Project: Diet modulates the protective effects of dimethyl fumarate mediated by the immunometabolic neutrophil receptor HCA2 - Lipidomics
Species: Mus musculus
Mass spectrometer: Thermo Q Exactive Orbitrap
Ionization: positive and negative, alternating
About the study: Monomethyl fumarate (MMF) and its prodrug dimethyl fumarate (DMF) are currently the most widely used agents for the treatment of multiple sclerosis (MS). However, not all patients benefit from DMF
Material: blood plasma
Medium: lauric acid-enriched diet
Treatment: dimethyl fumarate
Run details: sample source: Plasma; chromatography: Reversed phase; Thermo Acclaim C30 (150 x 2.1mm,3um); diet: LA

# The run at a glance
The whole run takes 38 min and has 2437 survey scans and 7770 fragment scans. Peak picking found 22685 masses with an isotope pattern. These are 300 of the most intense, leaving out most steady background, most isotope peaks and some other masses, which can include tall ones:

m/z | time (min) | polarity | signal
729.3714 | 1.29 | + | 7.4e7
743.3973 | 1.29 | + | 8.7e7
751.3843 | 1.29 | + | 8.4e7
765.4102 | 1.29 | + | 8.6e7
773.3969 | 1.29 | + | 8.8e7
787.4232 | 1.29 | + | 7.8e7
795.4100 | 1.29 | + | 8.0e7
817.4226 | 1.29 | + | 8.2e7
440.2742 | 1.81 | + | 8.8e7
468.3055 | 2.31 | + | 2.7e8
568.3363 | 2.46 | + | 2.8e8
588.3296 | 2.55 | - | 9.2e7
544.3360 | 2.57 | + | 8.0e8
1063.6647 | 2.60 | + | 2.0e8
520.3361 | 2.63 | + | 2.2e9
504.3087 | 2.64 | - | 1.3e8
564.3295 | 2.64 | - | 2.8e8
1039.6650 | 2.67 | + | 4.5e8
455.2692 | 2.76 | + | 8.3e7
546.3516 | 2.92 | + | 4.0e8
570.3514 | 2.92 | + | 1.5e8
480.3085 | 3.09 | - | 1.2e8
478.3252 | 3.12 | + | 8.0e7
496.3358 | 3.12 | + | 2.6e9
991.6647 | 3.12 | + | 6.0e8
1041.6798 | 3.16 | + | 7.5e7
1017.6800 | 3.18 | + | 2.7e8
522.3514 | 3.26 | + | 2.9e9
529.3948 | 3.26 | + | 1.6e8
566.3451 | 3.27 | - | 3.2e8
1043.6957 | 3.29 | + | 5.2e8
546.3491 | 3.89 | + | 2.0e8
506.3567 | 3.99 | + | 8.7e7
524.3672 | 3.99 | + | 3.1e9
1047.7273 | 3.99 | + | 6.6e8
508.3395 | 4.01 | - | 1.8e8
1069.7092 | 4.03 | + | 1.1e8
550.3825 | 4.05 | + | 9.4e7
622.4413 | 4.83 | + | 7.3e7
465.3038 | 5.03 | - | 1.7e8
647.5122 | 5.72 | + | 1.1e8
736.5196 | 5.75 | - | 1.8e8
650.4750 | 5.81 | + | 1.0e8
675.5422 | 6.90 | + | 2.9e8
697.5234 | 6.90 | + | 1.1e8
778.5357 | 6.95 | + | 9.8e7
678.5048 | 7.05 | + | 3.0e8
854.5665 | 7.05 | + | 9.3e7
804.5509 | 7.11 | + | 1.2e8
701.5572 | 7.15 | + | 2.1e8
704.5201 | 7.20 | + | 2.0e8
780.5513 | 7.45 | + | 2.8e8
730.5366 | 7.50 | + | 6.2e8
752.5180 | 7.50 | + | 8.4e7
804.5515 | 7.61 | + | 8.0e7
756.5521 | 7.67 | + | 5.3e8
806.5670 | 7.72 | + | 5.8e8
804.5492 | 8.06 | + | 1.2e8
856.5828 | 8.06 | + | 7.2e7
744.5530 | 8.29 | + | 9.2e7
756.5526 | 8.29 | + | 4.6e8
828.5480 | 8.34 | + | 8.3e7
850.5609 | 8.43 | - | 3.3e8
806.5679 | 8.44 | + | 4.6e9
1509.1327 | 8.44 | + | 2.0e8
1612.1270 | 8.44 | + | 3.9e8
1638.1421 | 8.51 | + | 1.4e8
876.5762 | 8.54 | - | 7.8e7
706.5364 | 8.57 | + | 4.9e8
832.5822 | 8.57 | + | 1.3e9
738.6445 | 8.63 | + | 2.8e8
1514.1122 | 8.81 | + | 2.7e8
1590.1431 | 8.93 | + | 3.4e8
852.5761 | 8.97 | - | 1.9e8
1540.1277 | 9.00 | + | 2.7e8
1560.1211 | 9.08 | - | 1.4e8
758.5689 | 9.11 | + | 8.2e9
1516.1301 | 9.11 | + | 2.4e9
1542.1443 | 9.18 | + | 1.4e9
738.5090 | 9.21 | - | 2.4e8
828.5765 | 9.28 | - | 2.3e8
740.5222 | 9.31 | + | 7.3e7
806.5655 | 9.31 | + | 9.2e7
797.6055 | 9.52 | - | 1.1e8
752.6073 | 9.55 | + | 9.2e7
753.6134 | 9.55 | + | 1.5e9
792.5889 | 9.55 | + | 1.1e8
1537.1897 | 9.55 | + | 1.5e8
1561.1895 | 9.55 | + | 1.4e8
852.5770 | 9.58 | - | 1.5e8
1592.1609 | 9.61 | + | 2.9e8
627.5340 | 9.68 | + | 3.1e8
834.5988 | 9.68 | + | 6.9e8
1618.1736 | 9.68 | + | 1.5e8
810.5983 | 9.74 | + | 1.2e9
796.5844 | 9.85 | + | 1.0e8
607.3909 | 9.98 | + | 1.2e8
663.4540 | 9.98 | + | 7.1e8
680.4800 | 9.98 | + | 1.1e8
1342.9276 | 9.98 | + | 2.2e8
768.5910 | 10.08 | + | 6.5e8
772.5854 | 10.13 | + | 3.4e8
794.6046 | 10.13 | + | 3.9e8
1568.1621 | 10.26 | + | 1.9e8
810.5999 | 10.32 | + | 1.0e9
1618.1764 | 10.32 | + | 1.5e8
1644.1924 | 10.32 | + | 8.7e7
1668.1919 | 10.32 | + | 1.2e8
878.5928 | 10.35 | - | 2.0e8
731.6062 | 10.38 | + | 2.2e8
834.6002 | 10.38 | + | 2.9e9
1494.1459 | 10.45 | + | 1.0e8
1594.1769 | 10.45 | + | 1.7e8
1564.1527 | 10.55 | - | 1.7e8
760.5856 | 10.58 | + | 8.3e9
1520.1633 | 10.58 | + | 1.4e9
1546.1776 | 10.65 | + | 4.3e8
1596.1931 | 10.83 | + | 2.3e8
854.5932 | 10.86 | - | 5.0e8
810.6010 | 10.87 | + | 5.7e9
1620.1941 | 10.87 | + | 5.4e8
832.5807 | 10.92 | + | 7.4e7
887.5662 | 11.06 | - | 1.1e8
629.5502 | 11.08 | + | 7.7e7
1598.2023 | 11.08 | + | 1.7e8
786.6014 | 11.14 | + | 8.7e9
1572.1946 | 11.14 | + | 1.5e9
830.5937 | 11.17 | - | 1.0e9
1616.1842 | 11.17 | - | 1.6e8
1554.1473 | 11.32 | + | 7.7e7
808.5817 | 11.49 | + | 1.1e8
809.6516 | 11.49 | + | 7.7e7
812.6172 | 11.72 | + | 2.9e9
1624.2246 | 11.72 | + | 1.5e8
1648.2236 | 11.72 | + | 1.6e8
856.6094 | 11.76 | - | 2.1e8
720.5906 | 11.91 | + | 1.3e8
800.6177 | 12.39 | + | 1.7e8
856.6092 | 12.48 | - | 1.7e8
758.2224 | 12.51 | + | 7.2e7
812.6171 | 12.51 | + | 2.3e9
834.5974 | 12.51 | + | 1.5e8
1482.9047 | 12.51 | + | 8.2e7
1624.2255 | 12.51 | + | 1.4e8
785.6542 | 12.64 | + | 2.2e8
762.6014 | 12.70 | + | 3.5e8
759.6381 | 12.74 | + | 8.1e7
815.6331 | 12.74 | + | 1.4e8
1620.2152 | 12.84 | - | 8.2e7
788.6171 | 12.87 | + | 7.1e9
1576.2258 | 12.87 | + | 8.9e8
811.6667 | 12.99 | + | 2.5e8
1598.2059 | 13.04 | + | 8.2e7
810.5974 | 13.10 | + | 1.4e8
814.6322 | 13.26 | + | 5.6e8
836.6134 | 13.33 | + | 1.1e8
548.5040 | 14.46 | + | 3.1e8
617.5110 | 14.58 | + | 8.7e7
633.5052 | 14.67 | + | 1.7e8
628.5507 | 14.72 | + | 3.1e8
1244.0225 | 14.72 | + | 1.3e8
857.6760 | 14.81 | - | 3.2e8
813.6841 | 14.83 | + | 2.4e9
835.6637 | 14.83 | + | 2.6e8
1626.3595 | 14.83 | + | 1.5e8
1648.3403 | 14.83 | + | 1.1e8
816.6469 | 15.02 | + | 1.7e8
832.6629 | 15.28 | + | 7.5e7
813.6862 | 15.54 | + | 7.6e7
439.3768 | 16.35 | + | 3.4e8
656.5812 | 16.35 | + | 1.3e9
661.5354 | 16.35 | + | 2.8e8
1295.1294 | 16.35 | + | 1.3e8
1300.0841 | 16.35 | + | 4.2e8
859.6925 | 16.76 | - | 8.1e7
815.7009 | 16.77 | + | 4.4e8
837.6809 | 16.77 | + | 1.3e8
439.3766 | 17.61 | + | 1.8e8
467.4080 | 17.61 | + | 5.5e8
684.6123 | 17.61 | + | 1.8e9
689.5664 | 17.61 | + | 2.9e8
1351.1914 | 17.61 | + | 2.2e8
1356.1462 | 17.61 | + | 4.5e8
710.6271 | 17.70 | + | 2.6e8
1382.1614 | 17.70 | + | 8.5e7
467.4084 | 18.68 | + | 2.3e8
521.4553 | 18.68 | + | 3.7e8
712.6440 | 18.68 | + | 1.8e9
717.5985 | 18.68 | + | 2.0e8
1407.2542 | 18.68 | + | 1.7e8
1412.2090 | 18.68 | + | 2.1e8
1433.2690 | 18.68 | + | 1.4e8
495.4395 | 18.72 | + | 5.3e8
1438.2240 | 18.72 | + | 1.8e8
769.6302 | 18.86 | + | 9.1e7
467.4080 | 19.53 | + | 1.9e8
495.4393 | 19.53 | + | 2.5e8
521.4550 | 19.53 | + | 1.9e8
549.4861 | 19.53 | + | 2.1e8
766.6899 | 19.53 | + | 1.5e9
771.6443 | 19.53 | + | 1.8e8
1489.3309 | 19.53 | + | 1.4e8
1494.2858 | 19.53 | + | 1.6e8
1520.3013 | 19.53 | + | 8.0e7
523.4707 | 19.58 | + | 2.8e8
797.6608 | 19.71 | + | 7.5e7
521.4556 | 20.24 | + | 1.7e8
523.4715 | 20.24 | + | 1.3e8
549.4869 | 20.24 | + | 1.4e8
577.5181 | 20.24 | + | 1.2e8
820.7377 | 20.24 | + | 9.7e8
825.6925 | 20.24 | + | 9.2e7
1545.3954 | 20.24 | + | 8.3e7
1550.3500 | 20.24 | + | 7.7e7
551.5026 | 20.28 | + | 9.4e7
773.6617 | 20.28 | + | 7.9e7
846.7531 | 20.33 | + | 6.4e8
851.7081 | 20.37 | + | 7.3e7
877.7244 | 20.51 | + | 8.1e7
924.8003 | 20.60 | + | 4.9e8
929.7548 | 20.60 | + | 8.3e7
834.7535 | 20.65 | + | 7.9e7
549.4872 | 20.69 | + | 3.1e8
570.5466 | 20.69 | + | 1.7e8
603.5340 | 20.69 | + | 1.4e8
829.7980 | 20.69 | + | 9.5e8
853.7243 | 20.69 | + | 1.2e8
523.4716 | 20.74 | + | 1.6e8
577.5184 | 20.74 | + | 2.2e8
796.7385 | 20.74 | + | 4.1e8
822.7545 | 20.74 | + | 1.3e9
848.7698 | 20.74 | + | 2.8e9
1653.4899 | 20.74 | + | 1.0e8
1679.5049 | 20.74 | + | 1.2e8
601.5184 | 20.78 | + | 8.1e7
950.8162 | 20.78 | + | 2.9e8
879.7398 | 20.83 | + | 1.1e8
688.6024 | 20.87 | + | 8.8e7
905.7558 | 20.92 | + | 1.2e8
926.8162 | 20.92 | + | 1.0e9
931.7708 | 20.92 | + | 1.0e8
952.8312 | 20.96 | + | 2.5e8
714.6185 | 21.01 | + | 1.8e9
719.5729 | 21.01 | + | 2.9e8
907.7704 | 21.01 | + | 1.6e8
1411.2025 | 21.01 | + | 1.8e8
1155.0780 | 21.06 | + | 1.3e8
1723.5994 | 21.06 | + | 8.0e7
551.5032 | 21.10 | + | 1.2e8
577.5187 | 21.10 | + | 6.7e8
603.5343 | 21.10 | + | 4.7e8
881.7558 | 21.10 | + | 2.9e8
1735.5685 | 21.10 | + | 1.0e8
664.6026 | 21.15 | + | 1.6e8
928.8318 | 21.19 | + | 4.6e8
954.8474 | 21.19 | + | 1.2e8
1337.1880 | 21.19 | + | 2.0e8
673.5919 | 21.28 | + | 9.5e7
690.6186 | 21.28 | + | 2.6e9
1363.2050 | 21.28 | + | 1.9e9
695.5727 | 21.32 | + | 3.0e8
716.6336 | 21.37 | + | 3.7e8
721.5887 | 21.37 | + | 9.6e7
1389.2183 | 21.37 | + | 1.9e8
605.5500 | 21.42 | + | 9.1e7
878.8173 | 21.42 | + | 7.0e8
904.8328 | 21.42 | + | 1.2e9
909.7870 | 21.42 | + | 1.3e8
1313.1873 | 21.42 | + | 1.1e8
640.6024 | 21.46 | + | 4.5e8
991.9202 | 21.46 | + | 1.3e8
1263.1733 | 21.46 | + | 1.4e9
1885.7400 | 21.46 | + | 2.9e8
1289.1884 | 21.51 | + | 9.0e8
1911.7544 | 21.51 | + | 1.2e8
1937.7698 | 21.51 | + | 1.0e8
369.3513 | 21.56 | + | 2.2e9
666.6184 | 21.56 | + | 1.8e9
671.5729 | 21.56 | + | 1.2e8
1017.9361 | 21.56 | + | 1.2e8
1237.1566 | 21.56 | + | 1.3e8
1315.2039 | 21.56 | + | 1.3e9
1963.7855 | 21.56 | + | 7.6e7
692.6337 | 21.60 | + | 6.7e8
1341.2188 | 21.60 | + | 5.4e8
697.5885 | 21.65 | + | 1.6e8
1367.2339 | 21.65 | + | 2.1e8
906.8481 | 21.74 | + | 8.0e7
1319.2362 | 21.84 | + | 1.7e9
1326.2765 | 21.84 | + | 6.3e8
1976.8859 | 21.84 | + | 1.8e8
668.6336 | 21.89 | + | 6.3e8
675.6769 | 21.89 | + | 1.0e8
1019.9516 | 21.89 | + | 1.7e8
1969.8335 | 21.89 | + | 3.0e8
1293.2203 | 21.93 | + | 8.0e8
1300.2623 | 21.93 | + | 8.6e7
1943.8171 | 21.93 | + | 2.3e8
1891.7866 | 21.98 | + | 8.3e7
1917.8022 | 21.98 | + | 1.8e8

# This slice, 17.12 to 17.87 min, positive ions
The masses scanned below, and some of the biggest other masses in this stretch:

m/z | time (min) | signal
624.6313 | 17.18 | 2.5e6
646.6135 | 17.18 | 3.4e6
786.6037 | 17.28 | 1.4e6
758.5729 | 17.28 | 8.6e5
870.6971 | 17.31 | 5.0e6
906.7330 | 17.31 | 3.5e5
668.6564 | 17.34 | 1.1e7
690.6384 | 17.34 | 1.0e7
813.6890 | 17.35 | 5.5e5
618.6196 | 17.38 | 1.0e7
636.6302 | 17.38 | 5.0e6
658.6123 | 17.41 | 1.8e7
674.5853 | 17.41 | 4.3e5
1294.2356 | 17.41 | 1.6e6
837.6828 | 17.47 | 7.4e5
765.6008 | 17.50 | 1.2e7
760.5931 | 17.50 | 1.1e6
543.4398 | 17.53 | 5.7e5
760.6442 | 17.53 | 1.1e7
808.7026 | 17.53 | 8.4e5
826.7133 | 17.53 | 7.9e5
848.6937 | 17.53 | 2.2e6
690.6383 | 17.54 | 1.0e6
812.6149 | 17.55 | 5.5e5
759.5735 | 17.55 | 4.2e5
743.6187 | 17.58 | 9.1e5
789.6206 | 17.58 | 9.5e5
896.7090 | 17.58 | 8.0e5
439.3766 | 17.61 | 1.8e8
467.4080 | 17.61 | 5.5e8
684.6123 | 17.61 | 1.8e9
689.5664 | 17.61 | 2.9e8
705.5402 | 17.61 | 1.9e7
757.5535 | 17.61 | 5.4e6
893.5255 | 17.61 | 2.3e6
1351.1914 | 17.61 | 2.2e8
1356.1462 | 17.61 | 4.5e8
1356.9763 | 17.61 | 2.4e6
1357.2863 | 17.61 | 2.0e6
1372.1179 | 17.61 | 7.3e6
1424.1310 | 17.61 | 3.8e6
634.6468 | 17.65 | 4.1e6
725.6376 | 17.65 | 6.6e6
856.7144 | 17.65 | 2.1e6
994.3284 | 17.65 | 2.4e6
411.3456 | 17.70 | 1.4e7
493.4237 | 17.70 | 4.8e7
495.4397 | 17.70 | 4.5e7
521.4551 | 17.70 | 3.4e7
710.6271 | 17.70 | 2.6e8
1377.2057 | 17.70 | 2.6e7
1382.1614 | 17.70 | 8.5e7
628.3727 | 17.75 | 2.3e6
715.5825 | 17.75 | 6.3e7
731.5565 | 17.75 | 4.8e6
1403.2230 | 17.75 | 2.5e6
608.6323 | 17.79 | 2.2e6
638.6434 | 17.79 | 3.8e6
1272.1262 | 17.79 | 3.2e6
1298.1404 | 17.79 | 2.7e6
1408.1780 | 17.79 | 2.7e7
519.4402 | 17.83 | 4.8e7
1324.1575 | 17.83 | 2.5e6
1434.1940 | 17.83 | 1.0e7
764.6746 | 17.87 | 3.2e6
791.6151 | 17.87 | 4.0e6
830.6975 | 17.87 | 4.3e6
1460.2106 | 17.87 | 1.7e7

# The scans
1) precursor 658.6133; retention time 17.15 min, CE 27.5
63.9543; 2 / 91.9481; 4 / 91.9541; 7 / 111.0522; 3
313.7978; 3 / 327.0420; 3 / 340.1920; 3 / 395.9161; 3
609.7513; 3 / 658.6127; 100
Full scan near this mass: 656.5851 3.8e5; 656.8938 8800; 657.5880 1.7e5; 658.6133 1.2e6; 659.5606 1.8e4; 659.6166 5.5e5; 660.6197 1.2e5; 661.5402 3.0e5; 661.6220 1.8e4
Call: Likely inorganic or metal-containing ion.

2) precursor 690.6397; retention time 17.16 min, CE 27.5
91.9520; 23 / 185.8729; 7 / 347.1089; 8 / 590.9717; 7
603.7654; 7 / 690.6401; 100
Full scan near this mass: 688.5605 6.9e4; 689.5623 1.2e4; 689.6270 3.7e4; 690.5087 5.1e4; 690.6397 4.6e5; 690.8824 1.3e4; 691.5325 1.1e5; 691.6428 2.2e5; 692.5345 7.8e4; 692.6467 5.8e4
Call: Likely inorganic or metal-containing ion.

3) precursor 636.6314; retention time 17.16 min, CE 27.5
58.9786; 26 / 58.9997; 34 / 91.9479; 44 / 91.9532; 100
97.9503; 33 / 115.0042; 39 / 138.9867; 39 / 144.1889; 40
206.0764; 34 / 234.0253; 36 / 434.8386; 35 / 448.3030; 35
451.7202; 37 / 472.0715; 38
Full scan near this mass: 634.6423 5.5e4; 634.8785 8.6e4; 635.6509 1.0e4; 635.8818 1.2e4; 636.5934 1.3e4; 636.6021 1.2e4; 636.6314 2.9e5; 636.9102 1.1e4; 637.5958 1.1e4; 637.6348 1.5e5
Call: Best ion formula, uncertain: C41H82NO3+. A better scan would help confirm this. Much of the strong signal is not assigned to this ion.

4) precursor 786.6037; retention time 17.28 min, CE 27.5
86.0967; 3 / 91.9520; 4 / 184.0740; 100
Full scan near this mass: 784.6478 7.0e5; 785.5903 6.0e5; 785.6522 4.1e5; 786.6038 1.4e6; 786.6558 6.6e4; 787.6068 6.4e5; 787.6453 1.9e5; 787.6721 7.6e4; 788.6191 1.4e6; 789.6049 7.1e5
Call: [M+H]+ of PC 36:2, C44H84NO8P (rule-based lipid annotation).
Peaks: 184.0740: C5H15NO4P+

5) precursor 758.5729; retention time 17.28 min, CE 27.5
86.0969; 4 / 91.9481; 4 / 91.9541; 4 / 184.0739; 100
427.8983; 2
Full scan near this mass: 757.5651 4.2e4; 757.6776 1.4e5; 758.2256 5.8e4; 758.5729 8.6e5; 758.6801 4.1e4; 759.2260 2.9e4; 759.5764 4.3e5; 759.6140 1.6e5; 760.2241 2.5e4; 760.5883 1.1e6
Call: Level 3: PC 34:2 | C42H80NO8P | [M+H]+. Only the total of carbons and double bonds is known.
Peaks: 184.0739: C5H15NO4P+; 86.0969: C5H12N+

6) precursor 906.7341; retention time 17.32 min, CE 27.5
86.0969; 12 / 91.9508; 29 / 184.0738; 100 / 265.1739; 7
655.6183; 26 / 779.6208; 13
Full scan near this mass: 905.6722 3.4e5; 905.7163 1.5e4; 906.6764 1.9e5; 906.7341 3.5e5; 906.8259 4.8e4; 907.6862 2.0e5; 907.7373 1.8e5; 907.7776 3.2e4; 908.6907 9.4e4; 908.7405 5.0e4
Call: Likely formula C54H100NO7P ([M+H]+, ion C54H101NO7P+).
Peaks: 655.6183: C41H84O3P+; 184.0738: C5H15NO4P+; 86.0969: C5H12N+

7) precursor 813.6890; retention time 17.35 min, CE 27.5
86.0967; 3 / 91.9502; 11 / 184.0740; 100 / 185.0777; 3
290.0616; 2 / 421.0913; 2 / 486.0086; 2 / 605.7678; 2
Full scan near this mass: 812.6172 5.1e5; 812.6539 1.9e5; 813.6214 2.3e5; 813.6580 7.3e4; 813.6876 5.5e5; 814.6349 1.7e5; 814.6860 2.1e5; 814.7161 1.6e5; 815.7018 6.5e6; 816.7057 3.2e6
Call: Likely formula C47H93N2O6P ([M+H]+, ion C47H94N2O6P+). Likely class: Sphingolipids.
Peaks: 184.0740: C5H15NO4P+

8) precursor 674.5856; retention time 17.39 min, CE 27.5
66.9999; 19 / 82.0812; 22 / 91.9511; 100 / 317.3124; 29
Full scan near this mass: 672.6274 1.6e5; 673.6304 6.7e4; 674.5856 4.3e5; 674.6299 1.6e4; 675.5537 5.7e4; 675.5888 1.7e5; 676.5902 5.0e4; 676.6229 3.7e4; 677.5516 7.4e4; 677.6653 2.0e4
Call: This mass peaks at the same time as that of scan 3, and the two masses fit one molecule, C41H81NO3, as [M+H]+ there and [M+K]+ here. The ion is then C41H81KNO3+.

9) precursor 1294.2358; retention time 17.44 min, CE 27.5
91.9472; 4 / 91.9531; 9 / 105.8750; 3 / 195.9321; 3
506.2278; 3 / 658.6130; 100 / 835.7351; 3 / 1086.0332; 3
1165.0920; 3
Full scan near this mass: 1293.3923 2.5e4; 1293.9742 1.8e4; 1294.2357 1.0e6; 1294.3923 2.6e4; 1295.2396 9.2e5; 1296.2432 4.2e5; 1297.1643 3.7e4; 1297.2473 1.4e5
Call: This mass peaks at the same time as that of scan 3, and the two masses fit one molecule, C41H81NO3, as [M+H]+ there and [2M+Na]+ here. The ion is then C82H162N2NaO6+.

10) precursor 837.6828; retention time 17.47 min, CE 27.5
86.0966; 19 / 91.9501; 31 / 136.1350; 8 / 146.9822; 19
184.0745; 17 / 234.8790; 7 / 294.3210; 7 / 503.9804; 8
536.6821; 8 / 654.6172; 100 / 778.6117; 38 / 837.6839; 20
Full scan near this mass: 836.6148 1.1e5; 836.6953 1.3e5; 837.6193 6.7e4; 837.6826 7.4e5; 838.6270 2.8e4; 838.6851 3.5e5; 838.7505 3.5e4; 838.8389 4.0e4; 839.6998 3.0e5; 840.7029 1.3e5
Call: Probably SM 42:1;O2, C47H95N2O6P, as [M+Na]+.
Peaks: 837.6839: C47H95N2NaO6P+ (precursor); 778.6117: C44H86NNaO6P+ (C3H9N lost); 86.0966: C5H12N+

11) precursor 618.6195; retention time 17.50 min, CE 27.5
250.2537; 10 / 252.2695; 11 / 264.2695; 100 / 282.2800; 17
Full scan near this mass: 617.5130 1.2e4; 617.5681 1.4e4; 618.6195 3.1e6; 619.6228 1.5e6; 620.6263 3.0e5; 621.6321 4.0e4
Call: [M+H-H2O]+ of Cer 18:1;O2/23:0, C41H81NO3 (rule-based lipid annotation). Double-bond positions are not determined.
Peaks: 282.2800: C18H36NO+; 264.2695: C18H34N+; 252.2695: C17H34N+; 250.2537: C17H32N+

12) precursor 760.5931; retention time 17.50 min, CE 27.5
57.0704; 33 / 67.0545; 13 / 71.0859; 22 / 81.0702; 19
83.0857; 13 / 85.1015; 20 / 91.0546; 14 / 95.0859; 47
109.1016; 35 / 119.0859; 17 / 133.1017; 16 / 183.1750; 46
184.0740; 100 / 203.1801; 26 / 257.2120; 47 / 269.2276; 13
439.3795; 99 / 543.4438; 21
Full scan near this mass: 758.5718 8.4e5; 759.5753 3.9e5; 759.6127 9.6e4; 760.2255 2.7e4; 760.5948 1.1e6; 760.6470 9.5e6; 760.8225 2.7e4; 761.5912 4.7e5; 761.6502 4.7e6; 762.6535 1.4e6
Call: Low-mass fragments fit 133.1017 C10H13+, 119.0859 C9H11+, 109.1016 C8H13+, 95.0859 C7H11+, 91.0546 C7H7+, 85.1015 C6H13+, 83.0857 C6H11+, 81.0702 C6H9+, 71.0859 C5H11+, 67.0545 C5H7+, 57.0704 C4H9+. The spectrum may be mixed.

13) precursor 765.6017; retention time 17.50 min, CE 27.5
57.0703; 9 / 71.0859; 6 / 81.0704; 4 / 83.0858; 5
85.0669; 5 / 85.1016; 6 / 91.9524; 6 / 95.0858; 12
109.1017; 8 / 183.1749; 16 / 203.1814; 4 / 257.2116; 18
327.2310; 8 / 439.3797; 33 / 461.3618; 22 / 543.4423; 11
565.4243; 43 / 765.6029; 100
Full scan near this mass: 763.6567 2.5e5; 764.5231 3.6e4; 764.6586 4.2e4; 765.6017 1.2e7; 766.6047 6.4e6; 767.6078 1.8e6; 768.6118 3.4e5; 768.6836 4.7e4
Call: Best ion formula, uncertain: C47H82NaO6+.
Peaks: 765.6029: C47H82NaO6+ (precursor); 565.4243: C35H58NaO4+; 257.2116: C15H29O3+; 203.1814: C15H23+; 183.1749: C12H23O+; 109.1017: C8H13+; 95.0858: C7H11+; 85.1016: C6H13+; 83.0858: C6H11+; 81.0704: C6H9+; 71.0859: C5H11+; 57.0703: C4H9+

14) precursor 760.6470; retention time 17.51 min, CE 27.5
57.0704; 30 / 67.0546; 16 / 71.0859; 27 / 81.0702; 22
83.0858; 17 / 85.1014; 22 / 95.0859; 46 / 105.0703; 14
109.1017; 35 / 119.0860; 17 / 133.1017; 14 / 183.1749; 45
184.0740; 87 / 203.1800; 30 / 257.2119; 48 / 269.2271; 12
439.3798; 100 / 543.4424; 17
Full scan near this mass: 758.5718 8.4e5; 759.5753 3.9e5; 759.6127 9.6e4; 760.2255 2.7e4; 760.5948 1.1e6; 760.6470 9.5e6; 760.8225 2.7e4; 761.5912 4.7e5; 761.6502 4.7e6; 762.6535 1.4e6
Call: triacylglycerol; TG 44:4; C47H82O6; [M+NH4]+.
Peaks: 543.4424: C35H59O4+; 439.3798: C27H51O4+; 269.2271: C20H29+; 257.2119: C15H29O3+; 203.1800: C15H23+; 183.1749: C12H23O+; 133.1017: C10H13+; 119.0860: C9H11+; 109.1017: C8H13+; 105.0703: C8H9+; 95.0859: C7H11+; 85.1014: C6H13+; 83.0858: C6H11+; 81.0702: C6H9+; 71.0859: C5H11+; 67.0546: C5H7+; 57.0704: C4H9+

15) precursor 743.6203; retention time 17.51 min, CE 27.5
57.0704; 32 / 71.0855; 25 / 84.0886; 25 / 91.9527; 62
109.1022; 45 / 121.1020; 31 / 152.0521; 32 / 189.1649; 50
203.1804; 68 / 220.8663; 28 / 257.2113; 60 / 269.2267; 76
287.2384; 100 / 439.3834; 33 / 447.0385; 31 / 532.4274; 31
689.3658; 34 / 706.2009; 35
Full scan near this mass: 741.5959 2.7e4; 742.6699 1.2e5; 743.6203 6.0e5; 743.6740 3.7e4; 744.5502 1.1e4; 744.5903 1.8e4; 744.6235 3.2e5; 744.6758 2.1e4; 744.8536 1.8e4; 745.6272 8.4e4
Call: Appears at about the same time as scan 14, and the two masses fit one molecule, C47H82O6, as [M+NH4]+ there and [M+H]+ here. The ion is then C47H83O6+.
Peaks: 439.3834: C27H51O4+; 287.2384: C20H31O+; 269.2267: C20H29+; 257.2113: C15H29O3+; 203.1804: C15H23+; 189.1649: C14H21+; 121.1020: C9H13+; 109.1022: C8H13+; 71.0855: C5H11+; 57.0704: C4H9+

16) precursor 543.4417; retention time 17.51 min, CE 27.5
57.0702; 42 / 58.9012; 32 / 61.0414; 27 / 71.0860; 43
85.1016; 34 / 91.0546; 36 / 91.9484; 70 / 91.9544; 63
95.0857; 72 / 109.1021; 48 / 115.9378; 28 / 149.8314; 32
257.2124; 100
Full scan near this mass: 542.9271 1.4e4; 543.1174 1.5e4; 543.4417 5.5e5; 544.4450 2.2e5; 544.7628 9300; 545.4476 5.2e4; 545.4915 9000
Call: Composition C33H60NaO4+; not identified further. This ion alone may not settle the call.
Peaks: 257.2124: C15H29O3+; 109.1021: C8H13+; 95.0857: C7H11+; 91.0546: C7H7+; 85.1016: C6H13+; 71.0860: C5H11+; 57.0702: C4H9+

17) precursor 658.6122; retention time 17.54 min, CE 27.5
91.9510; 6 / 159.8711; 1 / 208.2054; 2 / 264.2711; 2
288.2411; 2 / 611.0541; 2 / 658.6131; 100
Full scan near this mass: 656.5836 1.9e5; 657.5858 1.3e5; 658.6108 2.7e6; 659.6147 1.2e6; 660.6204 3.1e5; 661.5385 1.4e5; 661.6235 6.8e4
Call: This mass peaks at the same time as that of scan 3, and together they fit one molecule, C41H81NO3, as [M+H]+ there and [M+Na]+ here. So this ion is probably C41H81NNaO3+.

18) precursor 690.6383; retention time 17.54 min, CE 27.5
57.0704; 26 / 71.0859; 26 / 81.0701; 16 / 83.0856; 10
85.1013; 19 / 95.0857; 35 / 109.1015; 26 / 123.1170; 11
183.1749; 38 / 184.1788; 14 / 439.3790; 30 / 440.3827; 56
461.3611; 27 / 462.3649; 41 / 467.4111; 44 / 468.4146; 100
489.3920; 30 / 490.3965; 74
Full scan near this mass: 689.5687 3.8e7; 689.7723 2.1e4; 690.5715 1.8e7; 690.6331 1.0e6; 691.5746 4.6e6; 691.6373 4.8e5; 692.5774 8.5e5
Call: Tentatively the lipid Cer 42:0;O3 (C42H85NO4, [M+Na]+). This ion alone may not settle the call. The spectrum may be mixed.
Peaks: 183.1749: C12H23O+; 123.1170: C9H15+; 109.1015: C8H13+; 95.0857: C7H11+; 85.1013: C6H13+; 83.0856: C6H11+; 81.0701: C6H9+; 71.0859: C5H11+; 57.0704: C4H9+

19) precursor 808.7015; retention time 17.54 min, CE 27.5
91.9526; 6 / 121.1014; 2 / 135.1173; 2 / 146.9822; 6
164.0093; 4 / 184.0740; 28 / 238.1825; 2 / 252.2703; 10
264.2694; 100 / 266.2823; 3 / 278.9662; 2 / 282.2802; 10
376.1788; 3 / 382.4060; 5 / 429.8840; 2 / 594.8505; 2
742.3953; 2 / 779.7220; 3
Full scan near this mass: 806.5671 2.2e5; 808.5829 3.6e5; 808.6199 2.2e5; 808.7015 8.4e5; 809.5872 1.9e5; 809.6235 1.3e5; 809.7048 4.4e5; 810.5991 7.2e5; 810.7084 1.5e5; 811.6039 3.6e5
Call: Likely formula C49H95NO8 ([M+H-H2O]+, ion C49H94NO7+).
Peaks: 382.4060: C25H52NO+; 282.2802: C18H36NO+; 264.2694: C18H34N+; 252.2703: C17H34N+

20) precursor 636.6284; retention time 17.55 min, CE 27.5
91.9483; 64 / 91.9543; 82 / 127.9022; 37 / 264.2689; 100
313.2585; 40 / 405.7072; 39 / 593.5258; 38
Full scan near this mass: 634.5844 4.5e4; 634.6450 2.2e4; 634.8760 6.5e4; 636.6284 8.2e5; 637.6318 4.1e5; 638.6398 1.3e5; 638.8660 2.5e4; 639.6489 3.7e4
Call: Best ion formula, uncertain: C41H82NO3+. A better scan would help confirm this. Much of the strong signal is not assigned to this ion.

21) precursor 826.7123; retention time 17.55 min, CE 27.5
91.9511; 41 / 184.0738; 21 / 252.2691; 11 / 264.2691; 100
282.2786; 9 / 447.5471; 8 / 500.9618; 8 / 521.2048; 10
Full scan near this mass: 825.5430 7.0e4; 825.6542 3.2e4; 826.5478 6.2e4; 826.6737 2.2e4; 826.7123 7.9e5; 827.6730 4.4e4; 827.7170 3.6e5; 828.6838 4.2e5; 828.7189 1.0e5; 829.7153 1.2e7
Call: Lipid: HexCer 18:1;O2/25:0 (C49H95NO8, [M+H]+).
Peaks: 282.2786: C18H36NO+; 264.2691: C18H34N+; 252.2691: C17H34N+

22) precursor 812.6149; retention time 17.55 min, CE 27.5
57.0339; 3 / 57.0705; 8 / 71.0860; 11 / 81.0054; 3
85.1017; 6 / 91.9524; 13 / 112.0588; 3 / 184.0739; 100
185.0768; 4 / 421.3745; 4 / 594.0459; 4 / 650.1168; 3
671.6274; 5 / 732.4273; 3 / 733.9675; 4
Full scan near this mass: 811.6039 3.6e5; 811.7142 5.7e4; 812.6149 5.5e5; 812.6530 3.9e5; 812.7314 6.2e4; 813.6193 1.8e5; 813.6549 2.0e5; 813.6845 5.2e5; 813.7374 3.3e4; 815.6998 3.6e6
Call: phosphatidylcholine; PC 38:3; C46H86NO8P; [M+H]+. Only the total of carbons and double bonds is known.
Peaks: 184.0739: C5H15NO4P+; 85.1017: C6H13+; 71.0860: C5H11+; 57.0705: C4H9+

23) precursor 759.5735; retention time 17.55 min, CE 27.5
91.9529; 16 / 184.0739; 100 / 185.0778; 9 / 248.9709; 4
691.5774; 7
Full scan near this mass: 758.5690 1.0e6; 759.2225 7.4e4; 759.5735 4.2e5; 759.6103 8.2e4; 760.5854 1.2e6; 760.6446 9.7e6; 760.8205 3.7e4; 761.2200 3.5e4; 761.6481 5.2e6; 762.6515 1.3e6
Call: Lipid PC 34:2 (C42H80NO8P, [M+H]+); chains and positions are not fixed. What was isolated is the M+1 isotope of that ion.

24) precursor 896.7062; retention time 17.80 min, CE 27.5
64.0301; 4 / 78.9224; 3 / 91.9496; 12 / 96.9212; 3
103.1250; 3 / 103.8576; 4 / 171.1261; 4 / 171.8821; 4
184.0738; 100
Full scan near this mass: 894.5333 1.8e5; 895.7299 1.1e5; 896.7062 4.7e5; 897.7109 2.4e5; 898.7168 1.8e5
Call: [M+H]+ of PC 44:3, C52H98NO8P (rule-based lipid annotation).
Peaks: 184.0738: C5H15NO4P+

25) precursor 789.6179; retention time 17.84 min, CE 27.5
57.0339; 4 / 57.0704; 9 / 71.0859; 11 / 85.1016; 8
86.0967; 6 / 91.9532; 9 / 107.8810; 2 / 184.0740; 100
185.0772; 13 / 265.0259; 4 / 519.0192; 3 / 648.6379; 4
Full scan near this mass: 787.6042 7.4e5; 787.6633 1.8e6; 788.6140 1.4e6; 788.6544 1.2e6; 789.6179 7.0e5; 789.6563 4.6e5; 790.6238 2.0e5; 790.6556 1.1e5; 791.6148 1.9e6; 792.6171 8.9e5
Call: Tentatively the lipid PC 36:1 (C44H86NO8P, [M+H]+). What was isolated is the M+1 isotope of that ion.

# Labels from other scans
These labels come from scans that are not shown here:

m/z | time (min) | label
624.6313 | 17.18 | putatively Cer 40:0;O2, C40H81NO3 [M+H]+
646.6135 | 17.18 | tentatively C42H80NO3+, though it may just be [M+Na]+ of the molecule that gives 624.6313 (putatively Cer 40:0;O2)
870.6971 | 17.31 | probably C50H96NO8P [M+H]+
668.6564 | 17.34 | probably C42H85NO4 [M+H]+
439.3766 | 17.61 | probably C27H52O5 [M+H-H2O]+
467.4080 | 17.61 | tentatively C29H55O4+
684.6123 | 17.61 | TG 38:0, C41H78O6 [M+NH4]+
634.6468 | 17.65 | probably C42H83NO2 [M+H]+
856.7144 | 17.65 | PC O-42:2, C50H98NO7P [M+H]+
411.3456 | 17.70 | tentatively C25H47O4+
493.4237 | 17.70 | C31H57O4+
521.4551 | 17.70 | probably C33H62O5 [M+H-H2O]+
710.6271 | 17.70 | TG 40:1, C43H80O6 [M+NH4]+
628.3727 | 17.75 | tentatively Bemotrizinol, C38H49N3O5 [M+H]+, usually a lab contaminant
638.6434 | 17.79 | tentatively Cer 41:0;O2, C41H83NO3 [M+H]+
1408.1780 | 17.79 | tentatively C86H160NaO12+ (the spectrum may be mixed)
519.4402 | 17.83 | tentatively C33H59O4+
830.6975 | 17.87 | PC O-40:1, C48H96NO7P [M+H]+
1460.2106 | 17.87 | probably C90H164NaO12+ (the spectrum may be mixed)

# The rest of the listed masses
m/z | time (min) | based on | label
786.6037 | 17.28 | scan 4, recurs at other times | PC 36:2, C44H84NO8P [M+H]+ (perhaps background, or a peak's tail)
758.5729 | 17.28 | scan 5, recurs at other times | PC 34:2, C42H80NO8P [M+H]+ (perhaps background, or a peak's tail)
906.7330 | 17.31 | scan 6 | probably C54H100NO7P [M+H]+
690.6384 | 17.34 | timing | probably [M+Na]+ of the molecule that gives 668.6564 (C42H85NO4)
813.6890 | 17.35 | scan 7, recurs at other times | probably C47H93N2O6P [M+H]+ (perhaps background, or a peak's tail)
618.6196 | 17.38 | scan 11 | Cer 18:1;O2/23:0, C41H81NO3 [M+H-H2O]+
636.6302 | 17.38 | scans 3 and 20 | tentatively C41H82NO3+ (the spectrum may be mixed), which with 658.6123 and 674.5853 fits [M+H]+ of C41H81NO3
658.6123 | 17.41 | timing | probably [M+Na]+ of the molecule that gives 636.6302 (tentatively C41H81NO3)
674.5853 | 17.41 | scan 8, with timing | probably [M+K]+ of the molecule that gives 636.6302 (tentatively C41H81NO3)
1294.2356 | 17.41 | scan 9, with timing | probably [2M+Na]+ of the molecule that gives 618.6196 (Cer 18:1;O2/23:0)
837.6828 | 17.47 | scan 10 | likely SM 42:1;O2, C47H95N2O6P [M+Na]+
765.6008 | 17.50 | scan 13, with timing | probably [M+Na]+ of the molecule that gives 760.6442 (TG 44:4)
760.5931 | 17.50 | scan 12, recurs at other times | unlabelled (perhaps background, or a peak's tail)
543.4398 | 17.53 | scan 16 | probably C33H60NaO4+
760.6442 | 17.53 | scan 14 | TG 44:4, C47H82O6 [M+NH4]+
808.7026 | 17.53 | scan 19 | probably C49H95NO8 [M+H-H2O]+
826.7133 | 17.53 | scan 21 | HexCer 18:1;O2/25:0, C49H95NO8 [M+H]+
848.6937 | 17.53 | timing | probably [M+Na]+ of the molecule that gives 826.7133 (HexCer 18:1;O2/25:0)
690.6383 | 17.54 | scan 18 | tentatively Cer 42:0;O3, C42H85NO4 [M+Na]+ (the spectrum may be mixed)
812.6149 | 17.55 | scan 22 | PC 38:3, C46H86NO8P [M+H]+
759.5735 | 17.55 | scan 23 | perhaps an isotope peak of C42H81NO8P+
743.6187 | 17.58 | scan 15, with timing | probably [M+H]+ of the molecule that gives 760.6442 (TG 44:4)
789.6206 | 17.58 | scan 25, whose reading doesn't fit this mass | unlabelled
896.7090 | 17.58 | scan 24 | PC 44:3, C52H98NO8P [M+H]+
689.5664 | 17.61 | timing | probably [M+Na]+ of the molecule that gives 684.6123 (TG 38:0)
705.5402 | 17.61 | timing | probably [M+K]+ of the molecule that gives 684.6123 (TG 38:0)
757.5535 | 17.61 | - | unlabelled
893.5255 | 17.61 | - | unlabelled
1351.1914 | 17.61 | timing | probably [2M+NH4]+ of the molecule that gives 684.6123 (TG 38:0)
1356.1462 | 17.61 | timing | probably [2M+Na]+ of the molecule that gives 684.6123 (TG 38:0)
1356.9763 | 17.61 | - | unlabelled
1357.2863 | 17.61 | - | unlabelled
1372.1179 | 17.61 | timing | probably [2M+K]+ of the molecule that gives 684.6123 (TG 38:0)
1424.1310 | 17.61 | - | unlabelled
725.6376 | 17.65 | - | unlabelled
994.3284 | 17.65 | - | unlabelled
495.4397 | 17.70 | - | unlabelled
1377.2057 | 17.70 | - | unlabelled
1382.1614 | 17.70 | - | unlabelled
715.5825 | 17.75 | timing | probably [M+Na]+ of the molecule that gives 710.6271 (TG 40:1)
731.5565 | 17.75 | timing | probably [M+K]+ of the molecule that gives 710.6271 (TG 40:1)
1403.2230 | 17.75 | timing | probably [2M+NH4]+ of the molecule that gives 710.6271 (TG 40:1)
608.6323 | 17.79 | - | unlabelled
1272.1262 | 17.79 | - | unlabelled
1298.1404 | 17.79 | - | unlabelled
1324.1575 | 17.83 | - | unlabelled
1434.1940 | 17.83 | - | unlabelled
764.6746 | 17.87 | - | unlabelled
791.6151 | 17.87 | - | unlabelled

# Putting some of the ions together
- At 17.34 min, 2 masses probably come from one molecule, C42H85NO4: 668.6564 [M+H]+ and 690.6384 [M+Na]+.
- At 17.38 min, 2 masses probably come from one molecule, Cer 18:1;O2/23:0 (C41H81NO3): 618.6196 [M+H-H2O]+ and 1294.2356 [2M+Na]+.
- At 17.38 min, 3 masses probably come from one molecule, C41H81NO3: 636.6302 [M+H]+, 658.6123 [M+Na]+ and 674.5853 [M+K]+.
- At 17.53 min, 3 masses probably come from one molecule, TG 44:4 (C47H82O6): 760.6442 [M+NH4]+, 743.6187 [M+H]+ and 765.6008 [M+Na]+.
- At 17.53 min, 2 masses probably come from one molecule, HexCer 18:1;O2/25:0 (C49H95NO8): 826.7133 [M+H]+ and 848.6937 [M+Na]+.
- At 17.61 min, 6 masses probably come from one molecule, TG 38:0 (C41H78O6): 684.6123 [M+NH4]+, 689.5664 [M+Na]+, 705.5402 [M+K]+, 1356.1462 [2M+Na]+, 1351.1914 [2M+NH4]+ and 1372.1179 [2M+K]+.
- At 17.70 min, 4 masses probably come from one molecule, TG 40:1 (C43H80O6): 710.6271 [M+NH4]+, 715.5825 [M+Na]+, 731.5565 [M+K]+ and 1403.2230 [2M+NH4]+.